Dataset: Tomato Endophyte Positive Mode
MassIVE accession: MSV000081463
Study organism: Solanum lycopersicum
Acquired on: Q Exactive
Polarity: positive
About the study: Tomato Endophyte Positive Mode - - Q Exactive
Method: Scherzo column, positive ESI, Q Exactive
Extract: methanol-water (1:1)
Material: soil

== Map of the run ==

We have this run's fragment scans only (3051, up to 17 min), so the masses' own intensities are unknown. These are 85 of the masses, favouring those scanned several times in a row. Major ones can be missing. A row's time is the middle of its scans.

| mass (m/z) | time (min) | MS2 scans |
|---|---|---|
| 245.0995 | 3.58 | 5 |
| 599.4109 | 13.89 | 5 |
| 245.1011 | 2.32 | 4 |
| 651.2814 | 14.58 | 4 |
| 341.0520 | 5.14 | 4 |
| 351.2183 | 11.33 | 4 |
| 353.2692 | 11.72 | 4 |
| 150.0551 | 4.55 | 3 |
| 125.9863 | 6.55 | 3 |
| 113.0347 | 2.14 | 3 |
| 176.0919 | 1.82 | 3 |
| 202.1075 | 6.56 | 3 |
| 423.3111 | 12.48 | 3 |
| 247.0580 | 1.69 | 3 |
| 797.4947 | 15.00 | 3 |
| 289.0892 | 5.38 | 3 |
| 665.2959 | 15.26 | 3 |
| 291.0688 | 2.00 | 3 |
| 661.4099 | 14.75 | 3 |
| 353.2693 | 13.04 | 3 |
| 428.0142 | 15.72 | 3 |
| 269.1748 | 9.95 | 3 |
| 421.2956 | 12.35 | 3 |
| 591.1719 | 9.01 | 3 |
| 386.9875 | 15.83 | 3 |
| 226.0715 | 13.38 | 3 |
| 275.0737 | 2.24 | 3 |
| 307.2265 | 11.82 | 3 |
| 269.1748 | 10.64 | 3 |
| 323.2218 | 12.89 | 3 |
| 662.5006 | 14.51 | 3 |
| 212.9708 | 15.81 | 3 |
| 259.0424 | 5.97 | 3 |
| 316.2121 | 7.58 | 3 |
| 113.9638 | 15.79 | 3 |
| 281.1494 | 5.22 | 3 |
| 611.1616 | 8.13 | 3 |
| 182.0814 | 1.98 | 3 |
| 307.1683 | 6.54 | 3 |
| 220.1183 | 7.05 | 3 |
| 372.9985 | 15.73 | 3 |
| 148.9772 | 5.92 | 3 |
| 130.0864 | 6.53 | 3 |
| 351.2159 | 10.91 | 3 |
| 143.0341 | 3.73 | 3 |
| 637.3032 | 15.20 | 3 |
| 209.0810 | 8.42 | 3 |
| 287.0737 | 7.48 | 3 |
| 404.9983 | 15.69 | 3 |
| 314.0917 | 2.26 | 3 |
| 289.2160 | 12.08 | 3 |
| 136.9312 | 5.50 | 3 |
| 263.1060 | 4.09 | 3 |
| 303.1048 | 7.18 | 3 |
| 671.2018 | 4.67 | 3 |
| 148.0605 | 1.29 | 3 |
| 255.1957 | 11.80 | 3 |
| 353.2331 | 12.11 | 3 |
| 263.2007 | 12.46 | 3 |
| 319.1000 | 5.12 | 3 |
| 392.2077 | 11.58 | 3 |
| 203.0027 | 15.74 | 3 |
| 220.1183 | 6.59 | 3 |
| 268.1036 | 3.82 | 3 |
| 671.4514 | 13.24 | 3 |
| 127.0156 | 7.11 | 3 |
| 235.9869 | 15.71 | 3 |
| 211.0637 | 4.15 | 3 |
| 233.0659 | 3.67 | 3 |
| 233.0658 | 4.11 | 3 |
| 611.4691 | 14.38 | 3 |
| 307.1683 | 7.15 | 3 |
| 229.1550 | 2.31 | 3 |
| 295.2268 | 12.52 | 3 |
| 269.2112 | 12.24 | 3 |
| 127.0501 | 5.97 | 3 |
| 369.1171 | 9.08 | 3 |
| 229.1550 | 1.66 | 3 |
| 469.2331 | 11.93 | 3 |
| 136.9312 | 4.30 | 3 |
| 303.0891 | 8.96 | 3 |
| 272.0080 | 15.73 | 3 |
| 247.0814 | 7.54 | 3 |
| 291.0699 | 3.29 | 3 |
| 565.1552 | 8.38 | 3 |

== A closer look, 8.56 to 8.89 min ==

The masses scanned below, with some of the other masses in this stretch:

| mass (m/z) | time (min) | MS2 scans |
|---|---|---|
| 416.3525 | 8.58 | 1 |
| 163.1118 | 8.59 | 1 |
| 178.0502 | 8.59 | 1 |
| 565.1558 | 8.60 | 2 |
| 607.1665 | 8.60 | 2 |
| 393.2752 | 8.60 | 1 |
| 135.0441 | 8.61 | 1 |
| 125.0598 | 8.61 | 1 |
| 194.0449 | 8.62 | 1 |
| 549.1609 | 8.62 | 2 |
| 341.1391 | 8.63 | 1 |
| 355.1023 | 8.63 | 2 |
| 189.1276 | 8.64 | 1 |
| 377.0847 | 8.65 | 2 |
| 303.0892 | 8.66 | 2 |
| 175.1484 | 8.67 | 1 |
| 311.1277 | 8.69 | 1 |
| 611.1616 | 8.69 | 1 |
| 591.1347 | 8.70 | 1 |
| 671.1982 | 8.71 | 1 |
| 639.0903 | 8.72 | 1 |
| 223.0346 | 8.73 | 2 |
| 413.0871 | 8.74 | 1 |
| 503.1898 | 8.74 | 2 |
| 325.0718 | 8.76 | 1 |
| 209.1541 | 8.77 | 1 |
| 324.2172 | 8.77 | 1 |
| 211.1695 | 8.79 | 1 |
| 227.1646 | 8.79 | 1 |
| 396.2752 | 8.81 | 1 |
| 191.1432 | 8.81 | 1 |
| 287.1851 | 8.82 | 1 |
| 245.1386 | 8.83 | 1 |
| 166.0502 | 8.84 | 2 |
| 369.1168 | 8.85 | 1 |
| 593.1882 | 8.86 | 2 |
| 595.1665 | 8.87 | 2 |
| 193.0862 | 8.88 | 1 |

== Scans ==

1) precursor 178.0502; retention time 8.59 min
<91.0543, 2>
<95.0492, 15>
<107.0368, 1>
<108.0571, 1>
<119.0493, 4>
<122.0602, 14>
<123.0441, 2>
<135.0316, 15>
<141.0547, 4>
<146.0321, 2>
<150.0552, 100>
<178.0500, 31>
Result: Likely formula C9H7NO3 ([M+H]+, ion C9H8NO3+).
Peak formulas, by exact mass:
- 178.0500 = C9H8NO3+ (precursor)
- 150.0552 = C8H8NO2+
- 135.0316 = C7H5NO2+•
- 122.0602 = C7H8NO+
- 95.0492 = C6H7O+
Chance of each structure for C9H7NO3 [M+H]+:
- 5-Methoxyisatin, COc1ccc2c(c1)C(=O)C(=O)N2 0.18
- something else 0.82

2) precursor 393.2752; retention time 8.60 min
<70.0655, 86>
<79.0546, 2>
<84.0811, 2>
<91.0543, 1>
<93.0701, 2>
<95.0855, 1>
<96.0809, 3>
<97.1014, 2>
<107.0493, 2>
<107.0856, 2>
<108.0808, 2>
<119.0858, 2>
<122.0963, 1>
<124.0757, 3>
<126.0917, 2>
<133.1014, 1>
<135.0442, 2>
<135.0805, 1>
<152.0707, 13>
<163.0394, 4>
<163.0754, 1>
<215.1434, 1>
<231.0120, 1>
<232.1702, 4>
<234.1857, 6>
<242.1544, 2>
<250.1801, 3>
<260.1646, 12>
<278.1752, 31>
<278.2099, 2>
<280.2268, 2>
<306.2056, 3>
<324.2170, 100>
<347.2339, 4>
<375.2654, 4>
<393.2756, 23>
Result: Likely formula C22H36N2O4 ([M+H]+, ion C22H37N2O4+).
Peak formulas, by exact mass:
- 393.2756 = C22H37N2O4+ (precursor)
- 324.2170 = C18H30NO4+
- 278.1752 = C16H24NO3+
- 260.1646 = C16H22NO2+
- 234.1857 = C15H24NO+
- 232.1702 = C15H22NO+
- 163.0394 = C9H7O3+
- 152.0707 = C8H10NO2+
- 70.0655 = C4H8N+

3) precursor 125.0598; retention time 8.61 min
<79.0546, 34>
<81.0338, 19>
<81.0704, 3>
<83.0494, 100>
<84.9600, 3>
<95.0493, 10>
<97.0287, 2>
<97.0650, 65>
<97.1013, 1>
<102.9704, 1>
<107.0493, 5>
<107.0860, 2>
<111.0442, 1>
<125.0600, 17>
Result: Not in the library, but it fragments like Benzyl alcohol (OCc1ccccc1) offset by +15.9949 = +O. (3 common, 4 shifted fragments) Ion C7H9O2+, neutral C7H8O2. Likely change: an extra oxygen (hydroxylated or oxidized form).
Peak formulas, by exact mass:
- 125.0600 = C7H9O2+ (precursor)
- 111.0442 = C6H7O2+
- 107.0493 = C7H7O+
- 97.0650 = C6H9O+
- 95.0493 = C6H7O+
- 83.0494 = C5H7O+
- 81.0704 = C6H9+
- 81.0338 = C5H5O+
- 79.0546 = C6H7+

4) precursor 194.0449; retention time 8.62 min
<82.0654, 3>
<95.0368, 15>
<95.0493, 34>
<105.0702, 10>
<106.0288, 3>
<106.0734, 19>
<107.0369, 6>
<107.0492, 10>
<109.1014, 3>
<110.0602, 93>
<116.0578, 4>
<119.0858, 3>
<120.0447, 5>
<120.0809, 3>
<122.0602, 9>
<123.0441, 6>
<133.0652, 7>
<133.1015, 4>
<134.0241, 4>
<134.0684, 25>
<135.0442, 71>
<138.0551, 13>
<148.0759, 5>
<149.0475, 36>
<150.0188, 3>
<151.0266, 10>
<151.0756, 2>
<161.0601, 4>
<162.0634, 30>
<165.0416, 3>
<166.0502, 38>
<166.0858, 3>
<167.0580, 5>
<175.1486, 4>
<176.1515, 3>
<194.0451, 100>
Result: [M+H-H2O]+ of C9H9NO5; best candidate, uncertain: DIMBOA, COc1ccc2c(c1)OC(O)C(=O)N2O.
Peak formulas, by exact mass:
- 194.0451 = C9H8NO4+ (precursor)
- 166.0502 = C8H8NO3+
- 151.0266 = C7H5NO3+•
- 149.0475 = C8H7NO2+•
- 138.0551 = C7H8NO2+
- 135.0442 = C8H7O2+
- 134.0241 = C7H4NO2+
- 123.0441 = C7H7O2+
- 122.0602 = C7H8NO+
- 120.0447 = C7H6NO+
- 110.0602 = C6H8NO+
- 107.0492 = C7H7O+
- 95.0493 = C6H7O+
- 95.0368 = C5H5NO+•
Chance of each structure for C9H9NO5 [M+H-H2O]+:
- DIMBOA, COc1ccc2c(c1)OC(O)C(=O)N2O 0.56
- something else 0.44

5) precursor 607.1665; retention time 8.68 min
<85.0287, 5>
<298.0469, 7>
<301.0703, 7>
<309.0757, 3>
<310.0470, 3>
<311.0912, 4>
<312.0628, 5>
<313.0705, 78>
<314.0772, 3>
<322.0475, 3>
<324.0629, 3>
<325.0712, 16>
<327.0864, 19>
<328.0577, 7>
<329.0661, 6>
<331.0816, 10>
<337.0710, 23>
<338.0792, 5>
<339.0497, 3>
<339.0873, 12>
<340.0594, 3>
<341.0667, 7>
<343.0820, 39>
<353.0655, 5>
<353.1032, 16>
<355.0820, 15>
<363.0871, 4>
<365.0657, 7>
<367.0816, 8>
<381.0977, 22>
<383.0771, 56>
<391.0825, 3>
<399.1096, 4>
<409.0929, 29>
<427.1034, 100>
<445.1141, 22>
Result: Likely formula C28H30O15 ([M+H]+, ion C28H31O15+). Class: Flavonoids.
Peak formulas, by exact mass:
- 445.1141 = C22H21O10+
- 427.1034 = C22H19O9+
- 409.0929 = C22H17O8+
- 399.1096 = C21H19O8+
- 383.0771 = C20H15O8+
- 381.0977 = C21H17O7+
- 367.0816 = C20H15O7+
- 365.0657 = C20H13O7+
- 355.0820 = C19H15O7+
- 353.1032 = C20H17O6+
- 353.0655 = C19H13O7+
- 343.0820 = C18H15O7+
- 341.0667 = C18H13O7+
- 339.0873 = C19H15O6+
- 337.0710 = C19H13O6+
- 331.0816 = C17H15O7+
- 329.0661 = C17H13O7+
- 327.0864 = C18H15O6+
- 325.0712 = C18H13O6+
- 313.0705 = C17H13O6+
- 301.0703 = C16H13O6+
- 85.0287 = C4H5O2+

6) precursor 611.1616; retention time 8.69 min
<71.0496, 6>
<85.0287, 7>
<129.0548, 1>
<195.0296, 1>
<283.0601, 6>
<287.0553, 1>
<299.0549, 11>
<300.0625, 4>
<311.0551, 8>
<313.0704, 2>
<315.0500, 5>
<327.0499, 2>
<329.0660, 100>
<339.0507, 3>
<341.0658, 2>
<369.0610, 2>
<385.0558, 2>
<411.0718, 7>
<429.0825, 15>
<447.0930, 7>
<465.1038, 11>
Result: Ion formula C27H31O16+; adduct and structure open. Class: Flavonoids.
Peak formulas, by exact mass:
- 465.1038 = C21H21O12+
- 447.0930 = C21H19O11+
- 429.0825 = C21H17O10+
- 329.0660 = C17H13O7+
- 315.0500 = C16H11O7+
- 311.0551 = C17H11O6+
- 299.0549 = C16H11O6+
- 283.0601 = C16H11O5+
- 85.0287 = C4H5O2+
- 71.0496 = C4H7O+

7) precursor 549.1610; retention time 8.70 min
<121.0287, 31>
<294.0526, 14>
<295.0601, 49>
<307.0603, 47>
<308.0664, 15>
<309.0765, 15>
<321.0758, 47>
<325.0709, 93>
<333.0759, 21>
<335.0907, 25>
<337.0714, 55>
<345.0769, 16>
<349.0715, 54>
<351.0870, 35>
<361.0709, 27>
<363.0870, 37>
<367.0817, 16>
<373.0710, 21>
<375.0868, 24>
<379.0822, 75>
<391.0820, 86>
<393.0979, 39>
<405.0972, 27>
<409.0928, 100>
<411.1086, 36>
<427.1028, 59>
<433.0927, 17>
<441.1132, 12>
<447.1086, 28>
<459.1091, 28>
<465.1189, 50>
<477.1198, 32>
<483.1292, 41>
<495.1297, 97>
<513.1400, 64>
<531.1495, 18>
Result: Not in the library, but it fragments like Vicenin 2 (O=c1cc(-c2ccc(O)cc2)oc2c(C3OC(CO)C(O)C(O)C3O)c(O)c(C3OC(CO)C(O)C(O)C3O)c(O)c12) offset by -46.0055 = -CH2O2. (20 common, 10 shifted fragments) That gives C26H28O13 ([M+H]+). The formula is firmer than the structure.
Peak formulas, by exact mass:
- 531.1495 = C26H27O12+
- 513.1400 = C26H25O11+
- 495.1297 = C26H23O10+
- 483.1292 = C25H23O10+
- 477.1198 = C26H21O9+
- 465.1189 = C25H21O9+
- 427.1028 = C22H19O9+
- 411.1086 = C22H19O8+
- 351.0870 = C20H15O6+
- 337.0714 = C19H13O6+
- 335.0907 = C20H15O5+
- 325.0709 = C18H13O6+
- 321.0758 = C19H13O5+
- 309.0765 = C18H13O5+
- 307.0603 = C18H11O5+
- 295.0601 = C17H11O5+
- 294.0526 = C17H10O5+•
- 121.0287 = C7H5O2+

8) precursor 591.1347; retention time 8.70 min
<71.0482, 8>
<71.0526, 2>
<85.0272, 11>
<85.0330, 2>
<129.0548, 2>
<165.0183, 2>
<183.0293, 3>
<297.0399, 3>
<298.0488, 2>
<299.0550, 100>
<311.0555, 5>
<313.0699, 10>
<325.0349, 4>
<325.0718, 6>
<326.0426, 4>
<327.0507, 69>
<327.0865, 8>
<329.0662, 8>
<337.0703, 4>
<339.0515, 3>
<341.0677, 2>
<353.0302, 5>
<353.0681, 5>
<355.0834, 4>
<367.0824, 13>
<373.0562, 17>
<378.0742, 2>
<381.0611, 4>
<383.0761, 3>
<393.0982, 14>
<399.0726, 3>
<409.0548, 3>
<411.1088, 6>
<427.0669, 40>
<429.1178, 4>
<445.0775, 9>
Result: Likely formula C27H26O15 ([M+H]+, ion C27H27O15+).
Peak formulas, by exact mass:
- 445.0775 = C21H17O11+
- 427.0669 = C21H15O10+
- 411.1088 = C22H19O8+
- 393.0982 = C22H17O7+
- 381.0611 = C20H13O8+
- 373.0562 = C18H13O9+
- 367.0824 = C20H15O7+
- 337.0703 = C19H13O6+
- 329.0662 = C17H13O7+
- 327.0865 = C18H15O6+
- 327.0507 = C17H11O7+
- 325.0718 = C18H13O6+
- 325.0349 = C17H9O7+
- 313.0699 = C17H13O6+
- 311.0555 = C17H11O6+
- 299.0550 = C16H11O6+

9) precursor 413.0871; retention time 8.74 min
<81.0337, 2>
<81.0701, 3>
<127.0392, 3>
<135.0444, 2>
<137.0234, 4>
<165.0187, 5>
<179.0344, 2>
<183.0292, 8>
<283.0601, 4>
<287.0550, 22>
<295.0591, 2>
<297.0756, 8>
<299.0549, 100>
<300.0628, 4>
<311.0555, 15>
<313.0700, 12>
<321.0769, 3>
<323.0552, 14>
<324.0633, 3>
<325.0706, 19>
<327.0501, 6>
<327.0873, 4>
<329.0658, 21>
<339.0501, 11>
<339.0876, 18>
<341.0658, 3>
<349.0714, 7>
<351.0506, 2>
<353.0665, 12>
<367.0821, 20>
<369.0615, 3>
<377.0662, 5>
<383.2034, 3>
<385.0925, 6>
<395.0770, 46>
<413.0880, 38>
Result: Ion formula C21H17O9+; adduct and structure open.
Peak formulas, by exact mass:
- 413.0880 = C21H17O9+ (precursor)
- 395.0770 = C21H15O8+
- 385.0925 = C20H17O8+
- 377.0662 = C21H13O7+
- 367.0821 = C20H15O7+
- 353.0665 = C19H13O7+
- 349.0714 = C20H13O6+
- 339.0876 = C19H15O6+
- 339.0501 = C18H11O7+
- 329.0658 = C17H13O7+
- 327.0501 = C17H11O7+
- 325.0706 = C18H13O6+
- 323.0552 = C18H11O6+
- 313.0700 = C17H13O6+
- 311.0555 = C17H11O6+
- 299.0549 = C16H11O6+
- 297.0756 = C17H13O5+
- 287.0550 = C15H11O6+
- 283.0601 = C16H11O5+
- 183.0292 = C8H7O5+
- 165.0187 = C8H5O4+
- 137.0234 = C7H5O3+

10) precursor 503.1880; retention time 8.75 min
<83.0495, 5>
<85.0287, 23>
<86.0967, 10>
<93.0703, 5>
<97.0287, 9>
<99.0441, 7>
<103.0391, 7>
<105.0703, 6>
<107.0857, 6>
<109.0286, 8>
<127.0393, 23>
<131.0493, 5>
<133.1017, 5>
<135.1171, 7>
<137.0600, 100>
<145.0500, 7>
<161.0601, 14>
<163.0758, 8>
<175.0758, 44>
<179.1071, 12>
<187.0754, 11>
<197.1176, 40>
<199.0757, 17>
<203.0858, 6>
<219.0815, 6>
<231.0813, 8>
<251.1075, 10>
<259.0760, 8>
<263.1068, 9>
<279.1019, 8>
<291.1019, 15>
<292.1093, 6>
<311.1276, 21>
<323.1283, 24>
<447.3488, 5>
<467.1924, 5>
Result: Tentative formulas, best first: C21H31N2O12+ 0.83. If C21H31N2O12+: fragments: 323.1283 C20H19O4+, 311.1276 C19H19O4+, 291.1019 C19H15O3+, 279.1019 C18H15O3+, 263.1068 C18H15O2+, 259.0760 C18H11O2+, 251.1075 C17H15O2+, 231.0813 C17H11O+, 219.0815 C16H11O+, 203.0858 C16H11+, 199.0757 C13H11O2+, 197.1176 C11H17O3+, 187.0754 C12H11O2+, 179.1071 C11H15O2+, 175.0758 C11H11O2+, 163.0758 C10H11O2+, 161.0601 C10H9O2+, 145.0500 C6H9O4+, 137.0600 C8H9O2+, 135.1171 C10H15+, 133.1017 C10H13+, 131.0493 C9H7O+, 127.0393 C6H7O3+, 109.0286 C6H5O2+, 107.0857 C8H11+, 105.0703 C8H9+, 103.0391 C4H7O3+, 99.0441 C5H7O2+, 97.0287 C5H5O2+, 93.0703 C7H9+, 86.0967 C5H12N+, 85.0287 C4H5O2+, 83.0495 C5H7O+.

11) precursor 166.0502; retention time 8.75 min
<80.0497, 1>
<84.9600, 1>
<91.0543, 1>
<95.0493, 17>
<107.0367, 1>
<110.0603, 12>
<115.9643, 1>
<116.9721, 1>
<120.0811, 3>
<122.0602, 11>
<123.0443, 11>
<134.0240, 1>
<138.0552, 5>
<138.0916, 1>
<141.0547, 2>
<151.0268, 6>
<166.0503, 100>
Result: Tentative: Coixol (C8H7NO3, [M+H]+), c12ccc(OC)cc1oc(=O)[nH]2, or a close isomer. (Organoheterocyclic compounds > Benzoxazoles).
Peak formulas, by exact mass:
- 166.0503 = C8H8NO3+ (precursor)
- 151.0268 = C7H5NO3+•
- 138.0552 = C7H8NO2+
- 123.0443 = C7H7O2+
- 122.0602 = C7H8NO+
- 110.0603 = C6H8NO+
- 95.0493 = C6H7O+

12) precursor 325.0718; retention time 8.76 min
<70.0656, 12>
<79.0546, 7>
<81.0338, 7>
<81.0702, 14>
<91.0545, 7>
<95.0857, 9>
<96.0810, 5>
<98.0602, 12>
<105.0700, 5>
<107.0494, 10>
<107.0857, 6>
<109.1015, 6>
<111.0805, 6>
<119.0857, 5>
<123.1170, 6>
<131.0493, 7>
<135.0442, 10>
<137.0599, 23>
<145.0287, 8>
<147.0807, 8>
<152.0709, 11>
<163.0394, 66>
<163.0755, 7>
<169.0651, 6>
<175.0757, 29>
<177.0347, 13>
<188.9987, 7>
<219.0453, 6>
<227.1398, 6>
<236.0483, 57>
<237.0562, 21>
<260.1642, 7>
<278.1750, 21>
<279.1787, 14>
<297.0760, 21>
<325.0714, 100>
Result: The ion at 163.0394 would be the monomer if this is a proton-bound dimer. Mass differences fit CO to 297.0760. Fragments with one fitting formula: 152.0709 C8H10NO2+, 123.1170 C9H15+, 119.0857 C9H11+, 111.0805 C7H11O+, 109.1015 C8H13+, 107.0857 C8H11+, 107.0494 C7H7O+, 105.0700 C8H9+, 98.0602 C5H8NO+, 96.0810 C6H10N+, 95.0857 C7H11+, 91.0545 C7H7+, 81.0702 C6H9+, 81.0338 C5H5O+, 79.0546 C6H7+, 70.0656 C4H8N+. Tentative formulas, best first: C16H15ClN2NaO2+ 0.14.

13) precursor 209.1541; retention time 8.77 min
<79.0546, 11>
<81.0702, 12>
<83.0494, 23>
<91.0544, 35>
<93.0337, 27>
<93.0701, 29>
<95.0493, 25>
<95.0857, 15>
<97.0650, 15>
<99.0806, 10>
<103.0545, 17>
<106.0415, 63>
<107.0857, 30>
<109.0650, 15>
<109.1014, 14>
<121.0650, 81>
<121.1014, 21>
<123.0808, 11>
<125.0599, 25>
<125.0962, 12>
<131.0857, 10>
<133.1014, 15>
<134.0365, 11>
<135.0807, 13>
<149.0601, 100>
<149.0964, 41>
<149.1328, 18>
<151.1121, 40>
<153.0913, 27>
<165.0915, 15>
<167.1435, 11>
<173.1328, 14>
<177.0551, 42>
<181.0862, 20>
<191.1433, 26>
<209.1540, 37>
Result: Likely formula C13H20O2 ([M+H]+, ion C13H21O2+).
Peak formulas, by exact mass:
- 209.1540 = C13H21O2+ (precursor)
- 191.1433 = C13H19O+
- 173.1328 = C13H17+
- 167.1435 = C11H19O+
- 165.0915 = C10H13O2+
- 153.0913 = C9H13O2+
- 151.1121 = C10H15O+
- 149.1328 = C11H17+
- 149.0964 = C10H13O+
- 135.0807 = C9H11O+
- 133.1014 = C10H13+
- 131.0857 = C10H11+
- 125.0962 = C8H13O+
- 125.0599 = C7H9O2+
- 123.0808 = C8H11O+
- 121.1014 = C9H13+
- 121.0650 = C8H9O+
- 109.1014 = C8H13+
- 109.0650 = C7H9O+
- 107.0857 = C8H11+
- 106.0415 = C7H6O+•
- 103.0545 = C8H7+
- 99.0806 = C6H11O+
- 97.0650 = C6H9O+
- 95.0857 = C7H11+
- 95.0493 = C6H7O+
- 93.0701 = C7H9+
- 93.0337 = C6H5O+
- 91.0544 = C7H7+
- 83.0494 = C5H7O+
- 81.0702 = C6H9+
- 79.0546 = C6H7+
Chance of each structure for C13H20O2 [M+H]+:
- CC(=O)C=CC12OC1(C)CCCC2(C)C 0.10
- hydroxy-beta-ionone, CC(=O)C=CC1=C(C)CC(O)CC1(C)C 0.06
- something else 0.84

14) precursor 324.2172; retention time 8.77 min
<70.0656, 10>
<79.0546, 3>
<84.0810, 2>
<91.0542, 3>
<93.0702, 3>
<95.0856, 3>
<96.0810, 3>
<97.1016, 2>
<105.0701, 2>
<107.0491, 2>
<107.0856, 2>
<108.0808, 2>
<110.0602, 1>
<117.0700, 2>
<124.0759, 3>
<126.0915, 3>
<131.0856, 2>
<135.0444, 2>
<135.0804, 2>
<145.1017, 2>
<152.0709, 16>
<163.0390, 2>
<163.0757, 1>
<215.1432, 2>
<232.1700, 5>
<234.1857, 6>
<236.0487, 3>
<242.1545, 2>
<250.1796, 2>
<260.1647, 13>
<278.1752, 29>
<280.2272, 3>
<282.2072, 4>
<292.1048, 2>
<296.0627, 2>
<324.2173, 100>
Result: Ion formula C18H30NO4+; adduct and structure open.
Peak formulas, by exact mass:
- 324.2173 = C18H30NO4+ (precursor)
- 282.2072 = C16H28NO3+
- 280.2272 = C17H30NO2+
- 278.1752 = C16H24NO3+
- 260.1647 = C16H22NO2+
- 250.1796 = C15H24NO2+
- 242.1545 = C16H20NO+
- 234.1857 = C15H24NO+
- 232.1700 = C15H22NO+
- 215.1432 = C15H19O+
- 163.0757 = C10H11O2+
- 163.0390 = C9H7O3+
- 152.0709 = C8H10NO2+
- 145.1017 = C11H13+
- 135.0804 = C9H11O+
- 135.0444 = C8H7O2+
- 131.0856 = C10H11+
- 126.0915 = C7H12NO+
- 124.0759 = C7H10NO+
- 117.0700 = C9H9+
- 110.0602 = C6H8NO+
- 108.0808 = C7H10N+
- 107.0856 = C8H11+
- 107.0491 = C7H7O+
- 105.0701 = C8H9+
- 97.1016 = C7H13+
- 96.0810 = C6H10N+
- 95.0856 = C7H11+
- 93.0702 = C7H9+
- 91.0542 = C7H7+
- 84.0810 = C5H10N+
- 79.0546 = C6H7+
- 70.0656 = C4H8N+

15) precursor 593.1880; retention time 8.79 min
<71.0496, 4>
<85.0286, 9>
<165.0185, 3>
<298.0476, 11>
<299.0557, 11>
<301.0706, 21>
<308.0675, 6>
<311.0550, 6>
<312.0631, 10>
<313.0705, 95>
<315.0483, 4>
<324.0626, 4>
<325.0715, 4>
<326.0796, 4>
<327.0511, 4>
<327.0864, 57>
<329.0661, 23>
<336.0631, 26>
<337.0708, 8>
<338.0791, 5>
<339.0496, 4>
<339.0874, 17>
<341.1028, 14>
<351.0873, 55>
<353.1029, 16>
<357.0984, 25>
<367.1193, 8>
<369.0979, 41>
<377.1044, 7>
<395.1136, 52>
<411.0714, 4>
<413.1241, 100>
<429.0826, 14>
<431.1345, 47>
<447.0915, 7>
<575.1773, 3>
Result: Likely formula C28H32O14 ([M+H]+, ion C28H33O14+). Class: Flavonoids.
Peak formulas, by exact mass:
- 447.0915 = C21H19O11+
- 431.1345 = C22H23O9+
- 429.0826 = C21H17O10+
- 413.1241 = C22H21O8+
- 395.1136 = C22H19O7+
- 369.0979 = C20H17O7+
- 367.1193 = C21H19O6+
- 357.0984 = C19H17O7+
- 353.1029 = C20H17O6+
- 351.0873 = C20H15O6+
- 341.1028 = C19H17O6+
- 339.0874 = C19H15O6+
- 339.0496 = C18H11O7+
- 337.0708 = C19H13O6+
- 336.0631 = C19H12O6+•
- 329.0661 = C17H13O7+
- 327.0864 = C18H15O6+
- 313.0705 = C17H13O6+
- 311.0550 = C17H11O6+
- 301.0706 = C16H13O6+
- 299.0557 = C16H11O6+
- 298.0476 = C16H10O6+•
- 85.0286 = C4H5O2+
- 71.0496 = C4H7O+

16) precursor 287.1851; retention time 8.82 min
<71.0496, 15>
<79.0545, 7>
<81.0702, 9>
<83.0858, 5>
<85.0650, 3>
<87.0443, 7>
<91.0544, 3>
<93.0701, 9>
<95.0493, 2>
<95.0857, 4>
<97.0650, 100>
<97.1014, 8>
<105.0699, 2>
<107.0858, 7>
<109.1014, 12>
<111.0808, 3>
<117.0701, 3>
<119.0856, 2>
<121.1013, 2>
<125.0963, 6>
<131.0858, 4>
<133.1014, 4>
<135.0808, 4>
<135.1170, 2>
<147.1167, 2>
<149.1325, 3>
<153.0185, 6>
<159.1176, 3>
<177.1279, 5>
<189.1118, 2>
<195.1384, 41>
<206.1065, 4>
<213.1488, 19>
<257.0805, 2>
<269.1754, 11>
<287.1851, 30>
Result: Ion formula C15H27O5+; adduct and structure open.
Peak formulas, by exact mass:
- 287.1851 = C15H27O5+ (precursor)
- 269.1754 = C15H25O4+
- 213.1488 = C12H21O3+
- 195.1384 = C12H19O2+
- 177.1279 = C12H17O+
- 135.0808 = C9H11O+
- 133.1014 = C10H13+
- 131.0858 = C10H11+
- 125.0963 = C8H13O+
- 109.1014 = C8H13+
- 107.0858 = C8H11+
- 97.1014 = C7H13+
- 97.0650 = C6H9O+
- 95.0857 = C7H11+
- 93.0701 = C7H9+
- 87.0443 = C4H7O2+
- 83.0858 = C6H11+
- 81.0702 = C6H9+
- 79.0545 = C6H7+
- 71.0496 = C4H7O+

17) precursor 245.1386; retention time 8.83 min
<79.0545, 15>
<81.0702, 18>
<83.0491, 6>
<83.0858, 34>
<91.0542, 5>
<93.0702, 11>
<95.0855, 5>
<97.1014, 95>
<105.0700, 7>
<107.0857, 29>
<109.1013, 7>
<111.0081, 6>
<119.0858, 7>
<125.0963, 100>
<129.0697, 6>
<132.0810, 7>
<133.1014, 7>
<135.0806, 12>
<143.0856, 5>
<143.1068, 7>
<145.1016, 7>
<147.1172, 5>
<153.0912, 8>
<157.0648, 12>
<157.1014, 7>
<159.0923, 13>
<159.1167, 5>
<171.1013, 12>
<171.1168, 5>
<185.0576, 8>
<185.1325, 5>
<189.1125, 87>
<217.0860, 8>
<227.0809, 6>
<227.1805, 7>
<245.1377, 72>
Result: Ion formula C12H21O5+; adduct and structure open.
Peak formulas, by exact mass:
- 245.1377 = C12H21O5+ (precursor)
- 189.1125 = C9H17O4+
- 171.1013 = C9H15O3+
- 157.0648 = C11H9O+
- 153.0912 = C9H13O2+
- 147.1172 = C11H15+
- 145.1016 = C11H13+
- 143.1068 = C8H15O2+
- 143.0856 = C11H11+
- 135.0806 = C9H11O+
- 133.1014 = C10H13+
- 129.0697 = C10H9+
- 125.0963 = C8H13O+
- 119.0858 = C9H11+
- 111.0081 = C5H3O3+
- 109.1013 = C8H13+
- 107.0857 = C8H11+
- 105.0700 = C8H9+
- 97.1014 = C7H13+
- 95.0855 = C7H11+
- 93.0702 = C7H9+
- 91.0542 = C7H7+
- 83.0858 = C6H11+
- 83.0491 = C5H7O+
- 81.0702 = C6H9+
- 79.0545 = C6H7+

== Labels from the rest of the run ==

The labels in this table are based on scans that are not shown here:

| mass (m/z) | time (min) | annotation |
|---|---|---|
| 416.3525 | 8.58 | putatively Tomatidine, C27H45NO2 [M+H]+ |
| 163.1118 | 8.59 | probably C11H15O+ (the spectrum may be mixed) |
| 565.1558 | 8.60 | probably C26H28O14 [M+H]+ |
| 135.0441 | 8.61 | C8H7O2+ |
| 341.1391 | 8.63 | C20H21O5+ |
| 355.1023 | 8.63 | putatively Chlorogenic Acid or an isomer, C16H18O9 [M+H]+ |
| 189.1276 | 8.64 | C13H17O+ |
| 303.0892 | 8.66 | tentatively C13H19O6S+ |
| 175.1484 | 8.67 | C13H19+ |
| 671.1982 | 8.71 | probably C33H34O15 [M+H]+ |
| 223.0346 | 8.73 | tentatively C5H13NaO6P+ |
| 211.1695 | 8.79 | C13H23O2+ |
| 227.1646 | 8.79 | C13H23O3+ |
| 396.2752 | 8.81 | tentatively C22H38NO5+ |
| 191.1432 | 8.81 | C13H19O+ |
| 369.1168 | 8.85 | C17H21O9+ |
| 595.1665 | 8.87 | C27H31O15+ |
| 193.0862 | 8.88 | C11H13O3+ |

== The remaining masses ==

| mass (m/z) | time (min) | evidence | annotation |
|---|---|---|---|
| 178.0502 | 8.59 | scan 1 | probably C9H7NO3 [M+H]+ |
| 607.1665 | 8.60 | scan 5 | probably C28H30O15 [M+H]+ |
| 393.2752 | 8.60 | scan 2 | probably C22H36N2O4 [M+H]+ |
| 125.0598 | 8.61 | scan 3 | C7H9O2+ |
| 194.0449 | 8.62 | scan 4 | tentatively DIMBOA, C9H9NO5 [M+H-H2O]+ |
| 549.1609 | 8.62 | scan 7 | probably C26H28O13 [M+H]+ |
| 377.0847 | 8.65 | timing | probably [M+Na]+ of the molecule that gives 355.1023 (putatively Chlorogenic Acid or an isomer) |
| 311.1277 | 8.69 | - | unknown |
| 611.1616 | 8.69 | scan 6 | C27H31O16+ |
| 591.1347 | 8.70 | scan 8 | probably C27H26O15 [M+H]+ |
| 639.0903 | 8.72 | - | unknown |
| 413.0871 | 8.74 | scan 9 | C21H17O9+ |
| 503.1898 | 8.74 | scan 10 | unknown |
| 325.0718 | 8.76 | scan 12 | unknown |
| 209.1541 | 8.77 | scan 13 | probably C13H20O2 [M+H]+ |
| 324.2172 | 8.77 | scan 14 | C18H30NO4+ |
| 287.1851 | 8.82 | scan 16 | C15H27O5+ |
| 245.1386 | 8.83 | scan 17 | C12H21O5+ |
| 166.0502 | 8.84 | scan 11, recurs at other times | tentatively Coixol or an isomer, C8H7NO3 [M+H]+ (perhaps background, or a peak's tail) |
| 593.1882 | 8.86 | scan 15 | probably C28H32O14 [M+H]+ |

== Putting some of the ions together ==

- At 8.63 min, 2 masses probably come from one molecule, putatively Chlorogenic Acid or an isomer (C16H18O9): 355.1023 [M+H]+ and 377.0847 [M+Na]+.